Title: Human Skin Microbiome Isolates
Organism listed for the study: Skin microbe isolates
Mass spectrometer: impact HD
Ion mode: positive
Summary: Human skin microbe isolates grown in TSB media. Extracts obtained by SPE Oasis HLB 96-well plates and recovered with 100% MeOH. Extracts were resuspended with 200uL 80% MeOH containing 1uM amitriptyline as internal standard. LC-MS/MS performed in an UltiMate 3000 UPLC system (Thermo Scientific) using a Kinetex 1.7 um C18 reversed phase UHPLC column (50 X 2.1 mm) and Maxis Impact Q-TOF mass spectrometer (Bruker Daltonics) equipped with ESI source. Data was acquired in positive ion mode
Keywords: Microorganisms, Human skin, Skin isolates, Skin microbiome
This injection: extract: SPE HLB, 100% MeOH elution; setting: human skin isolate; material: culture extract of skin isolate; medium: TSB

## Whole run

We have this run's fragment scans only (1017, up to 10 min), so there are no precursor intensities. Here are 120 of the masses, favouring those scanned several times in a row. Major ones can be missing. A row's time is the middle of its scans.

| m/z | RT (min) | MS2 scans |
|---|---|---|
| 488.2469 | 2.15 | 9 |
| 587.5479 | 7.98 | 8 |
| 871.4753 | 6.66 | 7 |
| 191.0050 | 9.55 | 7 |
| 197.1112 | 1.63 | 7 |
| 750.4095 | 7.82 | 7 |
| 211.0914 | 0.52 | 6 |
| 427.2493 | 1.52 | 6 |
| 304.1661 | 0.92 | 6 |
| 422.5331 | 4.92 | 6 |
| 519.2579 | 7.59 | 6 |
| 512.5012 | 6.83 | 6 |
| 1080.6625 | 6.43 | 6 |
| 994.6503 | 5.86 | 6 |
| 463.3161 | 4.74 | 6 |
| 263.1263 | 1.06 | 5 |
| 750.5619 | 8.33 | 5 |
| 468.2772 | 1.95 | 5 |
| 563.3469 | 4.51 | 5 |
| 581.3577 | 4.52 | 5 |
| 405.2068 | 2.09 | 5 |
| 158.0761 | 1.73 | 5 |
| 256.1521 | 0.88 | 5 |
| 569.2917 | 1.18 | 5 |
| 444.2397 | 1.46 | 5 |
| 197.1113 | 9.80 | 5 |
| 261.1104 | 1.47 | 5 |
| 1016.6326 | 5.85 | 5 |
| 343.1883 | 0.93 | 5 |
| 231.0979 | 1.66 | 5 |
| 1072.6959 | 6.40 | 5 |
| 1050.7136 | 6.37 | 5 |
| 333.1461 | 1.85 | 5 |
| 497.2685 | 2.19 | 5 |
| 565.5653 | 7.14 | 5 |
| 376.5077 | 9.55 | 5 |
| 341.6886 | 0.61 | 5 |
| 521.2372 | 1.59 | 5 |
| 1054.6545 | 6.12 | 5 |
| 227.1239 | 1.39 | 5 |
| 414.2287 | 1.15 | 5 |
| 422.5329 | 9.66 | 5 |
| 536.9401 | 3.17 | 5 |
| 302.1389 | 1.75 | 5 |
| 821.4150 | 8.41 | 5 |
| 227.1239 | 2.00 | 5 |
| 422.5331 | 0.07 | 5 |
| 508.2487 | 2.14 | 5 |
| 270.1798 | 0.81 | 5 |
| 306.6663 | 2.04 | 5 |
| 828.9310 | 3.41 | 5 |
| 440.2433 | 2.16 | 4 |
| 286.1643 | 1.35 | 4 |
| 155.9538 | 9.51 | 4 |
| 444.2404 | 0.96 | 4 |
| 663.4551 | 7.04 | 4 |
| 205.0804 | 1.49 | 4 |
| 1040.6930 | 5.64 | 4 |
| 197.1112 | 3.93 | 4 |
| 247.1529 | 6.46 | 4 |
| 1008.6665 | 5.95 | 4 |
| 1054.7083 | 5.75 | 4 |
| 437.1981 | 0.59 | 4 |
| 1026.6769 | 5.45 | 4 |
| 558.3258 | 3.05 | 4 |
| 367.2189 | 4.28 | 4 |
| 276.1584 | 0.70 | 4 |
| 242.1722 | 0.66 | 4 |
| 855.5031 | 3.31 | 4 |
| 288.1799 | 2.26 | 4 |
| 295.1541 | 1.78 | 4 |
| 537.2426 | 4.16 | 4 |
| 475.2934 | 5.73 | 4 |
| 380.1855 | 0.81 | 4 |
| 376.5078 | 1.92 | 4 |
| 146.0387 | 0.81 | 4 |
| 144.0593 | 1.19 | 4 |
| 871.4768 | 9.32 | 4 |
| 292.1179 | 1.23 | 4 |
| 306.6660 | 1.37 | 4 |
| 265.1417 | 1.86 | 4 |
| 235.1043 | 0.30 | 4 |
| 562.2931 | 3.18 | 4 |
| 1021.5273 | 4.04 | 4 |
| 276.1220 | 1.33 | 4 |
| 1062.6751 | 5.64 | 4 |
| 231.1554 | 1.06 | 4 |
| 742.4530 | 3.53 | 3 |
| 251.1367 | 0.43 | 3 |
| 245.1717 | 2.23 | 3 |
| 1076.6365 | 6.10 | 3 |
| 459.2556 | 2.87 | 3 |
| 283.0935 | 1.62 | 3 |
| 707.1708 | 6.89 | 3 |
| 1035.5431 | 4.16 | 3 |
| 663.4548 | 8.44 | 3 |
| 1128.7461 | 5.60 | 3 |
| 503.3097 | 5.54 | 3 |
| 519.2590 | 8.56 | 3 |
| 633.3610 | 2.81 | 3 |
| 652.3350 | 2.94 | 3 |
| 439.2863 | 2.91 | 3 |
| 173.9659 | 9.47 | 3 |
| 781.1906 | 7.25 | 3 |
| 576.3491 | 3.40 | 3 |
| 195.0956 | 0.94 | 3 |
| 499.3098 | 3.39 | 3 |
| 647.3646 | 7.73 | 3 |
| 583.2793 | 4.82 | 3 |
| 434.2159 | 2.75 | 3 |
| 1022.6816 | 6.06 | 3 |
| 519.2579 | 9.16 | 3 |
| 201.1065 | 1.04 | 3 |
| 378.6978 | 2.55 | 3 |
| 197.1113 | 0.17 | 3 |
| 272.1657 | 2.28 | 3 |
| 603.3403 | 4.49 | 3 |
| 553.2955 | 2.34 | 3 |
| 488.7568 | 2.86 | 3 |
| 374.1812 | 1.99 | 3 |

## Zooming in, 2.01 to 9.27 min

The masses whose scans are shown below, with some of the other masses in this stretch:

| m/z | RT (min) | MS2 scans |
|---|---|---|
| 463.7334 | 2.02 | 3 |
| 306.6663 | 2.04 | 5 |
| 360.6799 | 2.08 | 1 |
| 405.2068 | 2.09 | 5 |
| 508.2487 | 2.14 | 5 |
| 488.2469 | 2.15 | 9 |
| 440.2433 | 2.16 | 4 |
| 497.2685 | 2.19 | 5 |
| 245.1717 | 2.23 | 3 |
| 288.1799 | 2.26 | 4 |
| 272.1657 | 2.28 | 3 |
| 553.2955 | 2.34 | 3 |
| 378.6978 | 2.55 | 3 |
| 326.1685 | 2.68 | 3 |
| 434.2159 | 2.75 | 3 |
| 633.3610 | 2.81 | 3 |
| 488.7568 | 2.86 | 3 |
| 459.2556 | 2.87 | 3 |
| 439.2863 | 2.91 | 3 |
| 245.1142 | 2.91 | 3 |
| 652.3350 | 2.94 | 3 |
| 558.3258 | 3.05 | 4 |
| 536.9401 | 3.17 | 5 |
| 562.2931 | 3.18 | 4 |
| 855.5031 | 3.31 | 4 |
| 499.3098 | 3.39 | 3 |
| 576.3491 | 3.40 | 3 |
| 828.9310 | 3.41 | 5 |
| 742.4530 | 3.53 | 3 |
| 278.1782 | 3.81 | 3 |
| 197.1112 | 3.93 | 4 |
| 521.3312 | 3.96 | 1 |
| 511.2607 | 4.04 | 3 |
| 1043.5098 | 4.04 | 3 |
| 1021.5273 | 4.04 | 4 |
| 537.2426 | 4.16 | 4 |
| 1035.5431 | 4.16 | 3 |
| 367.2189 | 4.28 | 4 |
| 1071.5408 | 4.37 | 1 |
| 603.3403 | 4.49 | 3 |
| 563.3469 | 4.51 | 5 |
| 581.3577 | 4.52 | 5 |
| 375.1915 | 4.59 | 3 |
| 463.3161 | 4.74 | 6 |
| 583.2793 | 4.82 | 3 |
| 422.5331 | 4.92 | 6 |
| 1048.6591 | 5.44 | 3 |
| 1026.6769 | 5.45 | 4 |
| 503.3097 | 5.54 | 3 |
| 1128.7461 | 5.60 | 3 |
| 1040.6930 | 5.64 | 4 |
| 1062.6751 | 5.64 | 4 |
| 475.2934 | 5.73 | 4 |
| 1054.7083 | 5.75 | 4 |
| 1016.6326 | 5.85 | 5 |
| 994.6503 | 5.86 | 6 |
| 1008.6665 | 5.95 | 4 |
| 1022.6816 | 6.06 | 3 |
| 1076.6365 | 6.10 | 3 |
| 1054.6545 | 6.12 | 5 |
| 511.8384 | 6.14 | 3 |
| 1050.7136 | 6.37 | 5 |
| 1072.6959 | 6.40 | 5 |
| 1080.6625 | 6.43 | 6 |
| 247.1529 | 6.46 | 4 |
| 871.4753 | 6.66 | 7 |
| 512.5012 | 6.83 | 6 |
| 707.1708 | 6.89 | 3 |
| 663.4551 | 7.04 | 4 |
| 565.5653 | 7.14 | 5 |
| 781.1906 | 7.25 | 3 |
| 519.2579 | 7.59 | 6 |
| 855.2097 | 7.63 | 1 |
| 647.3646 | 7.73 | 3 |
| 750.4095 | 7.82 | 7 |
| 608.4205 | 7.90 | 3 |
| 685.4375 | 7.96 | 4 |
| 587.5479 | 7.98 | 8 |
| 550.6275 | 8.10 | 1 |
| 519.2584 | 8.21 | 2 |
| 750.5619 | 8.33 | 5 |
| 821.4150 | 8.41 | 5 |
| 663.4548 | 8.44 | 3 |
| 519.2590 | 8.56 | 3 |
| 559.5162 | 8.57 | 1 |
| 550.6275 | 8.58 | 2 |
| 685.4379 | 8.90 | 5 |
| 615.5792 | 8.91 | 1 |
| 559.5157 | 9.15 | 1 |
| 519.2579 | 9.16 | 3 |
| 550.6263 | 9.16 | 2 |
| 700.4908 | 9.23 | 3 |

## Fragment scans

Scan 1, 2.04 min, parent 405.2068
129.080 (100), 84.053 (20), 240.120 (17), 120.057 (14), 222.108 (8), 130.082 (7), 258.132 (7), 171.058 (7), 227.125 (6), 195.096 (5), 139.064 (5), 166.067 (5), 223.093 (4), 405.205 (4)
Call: Likely magnesium adduct ion: MgC14H34N2O8Na+.

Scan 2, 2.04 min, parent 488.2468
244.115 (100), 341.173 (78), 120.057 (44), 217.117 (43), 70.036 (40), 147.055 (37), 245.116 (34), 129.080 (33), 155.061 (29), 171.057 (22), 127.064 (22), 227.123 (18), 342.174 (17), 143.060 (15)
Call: Fragments with one fitting formula: 143.060 C9H7N2+.

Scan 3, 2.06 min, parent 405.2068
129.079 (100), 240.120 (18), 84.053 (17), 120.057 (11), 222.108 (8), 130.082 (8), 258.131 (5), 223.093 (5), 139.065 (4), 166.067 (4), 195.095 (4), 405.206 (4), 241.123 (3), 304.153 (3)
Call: Likely magnesium adduct ion: MgC14H34N2O8Na+.

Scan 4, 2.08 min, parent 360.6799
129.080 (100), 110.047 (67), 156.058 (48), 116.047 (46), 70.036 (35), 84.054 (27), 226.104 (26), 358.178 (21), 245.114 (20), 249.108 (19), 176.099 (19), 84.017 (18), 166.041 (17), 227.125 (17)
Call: Unknown.

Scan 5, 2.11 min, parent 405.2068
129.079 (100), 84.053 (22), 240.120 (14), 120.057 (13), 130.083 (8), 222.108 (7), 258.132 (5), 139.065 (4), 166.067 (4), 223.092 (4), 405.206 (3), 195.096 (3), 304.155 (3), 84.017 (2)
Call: Likely magnesium adduct ion: MgC14H34N2O8Na+.

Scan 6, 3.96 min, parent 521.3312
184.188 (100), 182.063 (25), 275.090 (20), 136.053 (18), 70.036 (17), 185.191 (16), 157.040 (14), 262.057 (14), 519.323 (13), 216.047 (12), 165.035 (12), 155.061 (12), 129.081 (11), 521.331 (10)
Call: Not annotated.

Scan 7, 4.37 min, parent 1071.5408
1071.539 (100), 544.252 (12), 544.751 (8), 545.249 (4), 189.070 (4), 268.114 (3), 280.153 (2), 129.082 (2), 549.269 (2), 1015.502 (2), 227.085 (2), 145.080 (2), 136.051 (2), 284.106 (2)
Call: Best ion formula, uncertain: C54H72N12NaO10+. Another ion of the same compound would help confirm this.

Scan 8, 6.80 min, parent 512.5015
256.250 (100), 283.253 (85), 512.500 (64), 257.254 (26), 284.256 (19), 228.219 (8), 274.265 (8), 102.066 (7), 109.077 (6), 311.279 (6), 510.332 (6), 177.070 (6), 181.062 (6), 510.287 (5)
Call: Fragments with one fitting formula: 109.077 C6H9N2+, 102.066 C3H8N3O+.

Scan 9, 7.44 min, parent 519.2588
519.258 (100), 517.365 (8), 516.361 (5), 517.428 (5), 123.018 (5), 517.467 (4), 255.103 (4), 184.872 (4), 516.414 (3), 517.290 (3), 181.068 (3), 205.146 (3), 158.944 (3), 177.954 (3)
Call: Best ion formula, uncertain: C27H34F3N4O3+. This scan alone may not settle the call.

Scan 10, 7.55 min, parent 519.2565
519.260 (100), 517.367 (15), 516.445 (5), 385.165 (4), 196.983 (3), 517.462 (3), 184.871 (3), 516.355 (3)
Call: Best ion formula, uncertain: C27H34F3N4O3+. This scan alone may not settle the call.

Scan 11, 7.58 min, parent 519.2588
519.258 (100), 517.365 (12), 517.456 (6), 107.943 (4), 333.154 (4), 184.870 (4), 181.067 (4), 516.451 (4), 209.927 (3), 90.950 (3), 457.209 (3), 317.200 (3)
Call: Best ion formula, uncertain: C27H34F3N4O3+. This scan alone may not settle the call.

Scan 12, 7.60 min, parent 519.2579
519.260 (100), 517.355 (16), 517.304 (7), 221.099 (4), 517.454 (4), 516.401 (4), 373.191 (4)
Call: Best ion formula, uncertain: C27H34F3N4O3+. This scan alone may not settle the call.

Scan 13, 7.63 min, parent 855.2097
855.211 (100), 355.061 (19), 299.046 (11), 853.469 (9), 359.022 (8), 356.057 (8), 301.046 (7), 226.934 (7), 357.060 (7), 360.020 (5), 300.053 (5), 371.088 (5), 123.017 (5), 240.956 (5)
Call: Best ion formula, uncertain: C42H40NaO18+. This scan alone may not settle the call.

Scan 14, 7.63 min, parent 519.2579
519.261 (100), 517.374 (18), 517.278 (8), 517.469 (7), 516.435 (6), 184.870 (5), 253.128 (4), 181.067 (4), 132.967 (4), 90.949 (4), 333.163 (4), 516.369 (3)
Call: Best ion formula, uncertain: C27H34F3N4O3+. This scan alone may not settle the call.

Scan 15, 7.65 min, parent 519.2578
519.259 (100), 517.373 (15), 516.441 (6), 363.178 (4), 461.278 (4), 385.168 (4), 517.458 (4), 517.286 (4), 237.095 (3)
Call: Best ion formula, uncertain: C27H34F3N4O3+. This scan alone may not settle the call.

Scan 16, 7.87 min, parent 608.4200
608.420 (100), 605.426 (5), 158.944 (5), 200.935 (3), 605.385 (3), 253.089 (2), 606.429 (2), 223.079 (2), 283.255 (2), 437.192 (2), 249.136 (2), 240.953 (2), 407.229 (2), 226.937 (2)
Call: Best ion formula, uncertain: C31H64NO6P2+. This scan alone may not settle the call.

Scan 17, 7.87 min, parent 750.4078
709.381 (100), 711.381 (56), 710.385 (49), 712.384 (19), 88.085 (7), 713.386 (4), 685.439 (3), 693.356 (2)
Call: Ranked ion formulas (unconfirmed): C39H60NO13+, score 0.33.

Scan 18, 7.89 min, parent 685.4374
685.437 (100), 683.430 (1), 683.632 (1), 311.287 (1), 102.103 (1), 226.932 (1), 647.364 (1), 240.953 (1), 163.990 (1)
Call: Ion formula C42H63NaO4P+; adduct and structure open. Another ion of the same compound would help confirm this.

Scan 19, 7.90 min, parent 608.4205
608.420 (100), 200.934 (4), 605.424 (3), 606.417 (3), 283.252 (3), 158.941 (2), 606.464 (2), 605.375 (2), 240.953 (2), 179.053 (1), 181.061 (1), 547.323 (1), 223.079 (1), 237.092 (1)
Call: Best ion formula, uncertain: C31H64NO6P2+. This scan alone may not settle the call.

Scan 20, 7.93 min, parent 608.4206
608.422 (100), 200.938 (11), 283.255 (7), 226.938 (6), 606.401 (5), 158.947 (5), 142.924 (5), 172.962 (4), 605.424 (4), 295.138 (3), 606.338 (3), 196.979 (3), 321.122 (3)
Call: Best ion formula, uncertain: C31H64NO6P2+. This scan alone may not settle the call.

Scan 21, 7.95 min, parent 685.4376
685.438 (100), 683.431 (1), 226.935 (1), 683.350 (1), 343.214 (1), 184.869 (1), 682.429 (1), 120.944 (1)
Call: Ion formula C42H63NaO4P+; adduct and structure open. Another ion of the same compound would help confirm this.

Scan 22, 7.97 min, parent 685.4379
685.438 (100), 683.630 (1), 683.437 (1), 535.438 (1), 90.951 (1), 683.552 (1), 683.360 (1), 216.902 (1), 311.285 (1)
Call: Ion formula C42H63NaO4P+; adduct and structure open. Another ion of the same compound would help confirm this.

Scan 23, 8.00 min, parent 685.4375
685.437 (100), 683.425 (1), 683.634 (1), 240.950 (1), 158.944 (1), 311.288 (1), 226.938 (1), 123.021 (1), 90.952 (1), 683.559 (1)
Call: Ion formula C42H63NaO4P+; adduct and structure open. Another ion of the same compound would help confirm this.

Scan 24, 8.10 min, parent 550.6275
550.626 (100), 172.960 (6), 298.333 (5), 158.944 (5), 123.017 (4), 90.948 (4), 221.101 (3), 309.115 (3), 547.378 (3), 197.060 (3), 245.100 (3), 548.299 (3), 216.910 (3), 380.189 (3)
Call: Likely inorganic or metal-containing ion. This scan alone may not settle the call.

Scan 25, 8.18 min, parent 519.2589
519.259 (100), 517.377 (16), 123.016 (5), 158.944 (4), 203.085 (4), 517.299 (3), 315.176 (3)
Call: Best ion formula, uncertain: C27H34F3N4O3+. This scan alone may not settle the call.

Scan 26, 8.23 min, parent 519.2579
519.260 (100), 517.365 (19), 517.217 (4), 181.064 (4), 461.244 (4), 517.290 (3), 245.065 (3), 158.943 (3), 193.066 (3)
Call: Best ion formula, uncertain: C27H34F3N4O3+. This scan alone may not settle the call.

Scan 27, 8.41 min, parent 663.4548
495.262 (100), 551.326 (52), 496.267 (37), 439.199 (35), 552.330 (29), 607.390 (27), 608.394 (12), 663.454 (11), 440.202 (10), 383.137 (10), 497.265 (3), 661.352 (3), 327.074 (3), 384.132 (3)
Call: Ion formula C42H64O4P+; adduct and structure open. This scan alone may not settle the call.

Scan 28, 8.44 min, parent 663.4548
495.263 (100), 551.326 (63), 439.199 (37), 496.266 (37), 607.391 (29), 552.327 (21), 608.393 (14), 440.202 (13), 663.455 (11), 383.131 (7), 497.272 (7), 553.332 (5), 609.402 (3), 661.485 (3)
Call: Ion formula C42H64O4P+; adduct and structure open. This scan alone may not settle the call.

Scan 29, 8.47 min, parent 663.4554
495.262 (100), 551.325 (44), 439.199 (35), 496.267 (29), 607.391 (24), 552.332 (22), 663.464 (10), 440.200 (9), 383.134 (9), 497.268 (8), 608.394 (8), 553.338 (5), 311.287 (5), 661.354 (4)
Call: Ion formula C42H64O4P+; adduct and structure open. This scan alone may not settle the call.

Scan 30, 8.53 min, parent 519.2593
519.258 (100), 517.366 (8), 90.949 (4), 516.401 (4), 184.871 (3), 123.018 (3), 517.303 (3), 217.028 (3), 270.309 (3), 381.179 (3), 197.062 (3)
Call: Best ion formula, uncertain: C27H34F3N4O3+. This scan alone may not settle the call.

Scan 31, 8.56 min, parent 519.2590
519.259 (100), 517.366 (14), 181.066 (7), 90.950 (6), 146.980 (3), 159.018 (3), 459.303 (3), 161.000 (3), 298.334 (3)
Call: Best ion formula, uncertain: C27H34F3N4O3+. This scan alone may not settle the call.

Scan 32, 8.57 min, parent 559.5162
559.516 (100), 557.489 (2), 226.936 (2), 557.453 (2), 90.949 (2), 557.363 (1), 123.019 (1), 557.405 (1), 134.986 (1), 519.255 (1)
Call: Likely inorganic or metal-containing ion. This scan alone may not settle the call.

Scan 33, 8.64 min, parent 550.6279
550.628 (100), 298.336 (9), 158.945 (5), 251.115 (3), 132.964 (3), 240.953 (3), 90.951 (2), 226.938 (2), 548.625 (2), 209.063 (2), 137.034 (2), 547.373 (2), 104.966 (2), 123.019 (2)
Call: Likely inorganic or metal-containing ion. This scan alone may not settle the call.

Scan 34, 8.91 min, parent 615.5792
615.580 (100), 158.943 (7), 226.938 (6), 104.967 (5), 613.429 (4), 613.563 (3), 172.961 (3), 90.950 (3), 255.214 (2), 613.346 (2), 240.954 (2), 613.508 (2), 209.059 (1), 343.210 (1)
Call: Likely inorganic or metal-containing ion.

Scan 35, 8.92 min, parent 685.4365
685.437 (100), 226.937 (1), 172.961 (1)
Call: Best ion formula, uncertain: C42H63NaO4P+. Another ion of the same compound would help confirm this.

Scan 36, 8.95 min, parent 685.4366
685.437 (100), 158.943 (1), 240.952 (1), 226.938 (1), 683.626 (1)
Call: Best ion formula, uncertain: C42H63NaO4P+. Another ion of the same compound would help confirm this.

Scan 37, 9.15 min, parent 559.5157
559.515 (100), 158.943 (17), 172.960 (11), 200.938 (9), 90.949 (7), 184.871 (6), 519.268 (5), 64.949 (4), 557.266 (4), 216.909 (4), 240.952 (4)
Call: Likely inorganic or metal-containing ion.

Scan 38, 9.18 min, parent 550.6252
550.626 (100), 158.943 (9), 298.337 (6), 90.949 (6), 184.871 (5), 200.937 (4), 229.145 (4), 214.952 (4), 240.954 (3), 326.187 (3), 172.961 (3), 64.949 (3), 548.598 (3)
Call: Likely inorganic or metal-containing ion.

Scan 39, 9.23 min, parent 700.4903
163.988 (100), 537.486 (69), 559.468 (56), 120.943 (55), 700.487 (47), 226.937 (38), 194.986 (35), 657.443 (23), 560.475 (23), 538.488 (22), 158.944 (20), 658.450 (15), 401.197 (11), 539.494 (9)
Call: Best ion formula, uncertain: C36H72NNaO8P+. This scan alone may not settle the call.

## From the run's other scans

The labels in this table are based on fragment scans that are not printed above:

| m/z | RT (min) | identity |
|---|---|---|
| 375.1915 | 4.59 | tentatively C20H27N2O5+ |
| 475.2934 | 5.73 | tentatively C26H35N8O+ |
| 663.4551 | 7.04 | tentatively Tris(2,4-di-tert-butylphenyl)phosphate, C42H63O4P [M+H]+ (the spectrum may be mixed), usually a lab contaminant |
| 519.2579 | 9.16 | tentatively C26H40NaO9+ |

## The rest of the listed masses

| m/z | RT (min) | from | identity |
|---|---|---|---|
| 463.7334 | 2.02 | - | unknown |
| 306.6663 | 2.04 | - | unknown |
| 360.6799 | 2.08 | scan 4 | unknown |
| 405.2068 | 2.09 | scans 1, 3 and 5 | probably a magnesium adduct ion |
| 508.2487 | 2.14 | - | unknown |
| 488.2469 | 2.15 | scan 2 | unknown |
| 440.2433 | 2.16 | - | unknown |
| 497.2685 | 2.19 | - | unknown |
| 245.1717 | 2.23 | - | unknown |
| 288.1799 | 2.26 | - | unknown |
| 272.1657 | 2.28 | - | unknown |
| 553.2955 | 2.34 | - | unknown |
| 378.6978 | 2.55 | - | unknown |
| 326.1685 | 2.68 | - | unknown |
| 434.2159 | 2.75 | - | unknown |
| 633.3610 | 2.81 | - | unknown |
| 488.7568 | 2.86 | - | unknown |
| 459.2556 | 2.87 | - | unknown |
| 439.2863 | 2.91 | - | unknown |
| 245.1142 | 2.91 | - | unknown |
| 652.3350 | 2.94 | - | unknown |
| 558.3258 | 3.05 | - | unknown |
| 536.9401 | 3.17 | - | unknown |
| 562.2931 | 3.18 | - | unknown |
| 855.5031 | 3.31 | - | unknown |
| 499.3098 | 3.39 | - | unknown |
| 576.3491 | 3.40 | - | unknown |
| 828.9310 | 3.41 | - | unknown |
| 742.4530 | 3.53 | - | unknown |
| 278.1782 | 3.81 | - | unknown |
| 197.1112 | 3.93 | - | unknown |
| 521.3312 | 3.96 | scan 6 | unknown |
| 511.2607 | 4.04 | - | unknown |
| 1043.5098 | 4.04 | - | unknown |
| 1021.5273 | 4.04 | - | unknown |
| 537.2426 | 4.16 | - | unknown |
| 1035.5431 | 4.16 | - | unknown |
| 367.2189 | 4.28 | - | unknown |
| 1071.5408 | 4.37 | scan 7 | tentatively C54H72N12NaO10+ |
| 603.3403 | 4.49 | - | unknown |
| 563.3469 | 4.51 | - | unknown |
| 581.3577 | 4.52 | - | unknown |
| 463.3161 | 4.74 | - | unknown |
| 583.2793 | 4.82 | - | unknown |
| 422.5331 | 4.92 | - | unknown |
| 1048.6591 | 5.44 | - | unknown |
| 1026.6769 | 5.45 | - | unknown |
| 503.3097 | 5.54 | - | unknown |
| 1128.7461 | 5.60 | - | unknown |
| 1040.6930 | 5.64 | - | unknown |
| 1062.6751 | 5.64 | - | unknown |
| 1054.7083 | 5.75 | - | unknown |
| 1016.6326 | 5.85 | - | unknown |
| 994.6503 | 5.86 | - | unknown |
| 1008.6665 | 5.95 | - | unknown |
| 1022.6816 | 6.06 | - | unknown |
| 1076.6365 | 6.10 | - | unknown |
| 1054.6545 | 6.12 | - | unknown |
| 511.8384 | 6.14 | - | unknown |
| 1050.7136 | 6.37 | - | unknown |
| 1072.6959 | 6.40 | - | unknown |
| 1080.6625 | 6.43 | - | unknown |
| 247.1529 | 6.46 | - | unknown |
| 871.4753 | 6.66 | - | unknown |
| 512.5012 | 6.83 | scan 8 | unknown |
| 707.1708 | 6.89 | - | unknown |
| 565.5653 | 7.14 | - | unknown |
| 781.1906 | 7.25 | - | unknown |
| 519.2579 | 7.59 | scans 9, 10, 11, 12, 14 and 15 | tentatively C27H34F3N4O3+ |
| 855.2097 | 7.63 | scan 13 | tentatively C42H40NaO18+ |
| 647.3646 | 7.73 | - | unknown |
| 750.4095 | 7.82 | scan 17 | unknown |
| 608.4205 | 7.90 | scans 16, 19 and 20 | tentatively C31H64NO6P2+ |
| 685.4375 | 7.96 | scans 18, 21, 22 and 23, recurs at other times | probably C42H63NaO4P+ (perhaps background, or a peak's tail) |
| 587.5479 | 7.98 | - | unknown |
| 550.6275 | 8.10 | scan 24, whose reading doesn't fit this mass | unknown |
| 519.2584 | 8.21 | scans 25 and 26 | tentatively C27H34F3N4O3+ |
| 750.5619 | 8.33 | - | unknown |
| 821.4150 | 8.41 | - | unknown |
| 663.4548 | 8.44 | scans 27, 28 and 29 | probably C42H64O4P+ |
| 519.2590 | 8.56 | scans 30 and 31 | tentatively C27H34F3N4O3+ |
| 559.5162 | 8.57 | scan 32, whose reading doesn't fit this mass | unknown |
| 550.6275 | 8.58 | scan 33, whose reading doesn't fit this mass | unknown |
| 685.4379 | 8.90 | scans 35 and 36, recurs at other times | tentatively C42H63NaO4P+ (perhaps background, or a peak's tail) |
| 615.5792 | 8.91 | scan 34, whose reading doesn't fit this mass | unknown |
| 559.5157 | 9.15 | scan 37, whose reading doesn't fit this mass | unknown |
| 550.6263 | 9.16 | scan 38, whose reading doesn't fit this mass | unknown |
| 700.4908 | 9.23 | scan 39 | tentatively C36H72NNaO8P+ |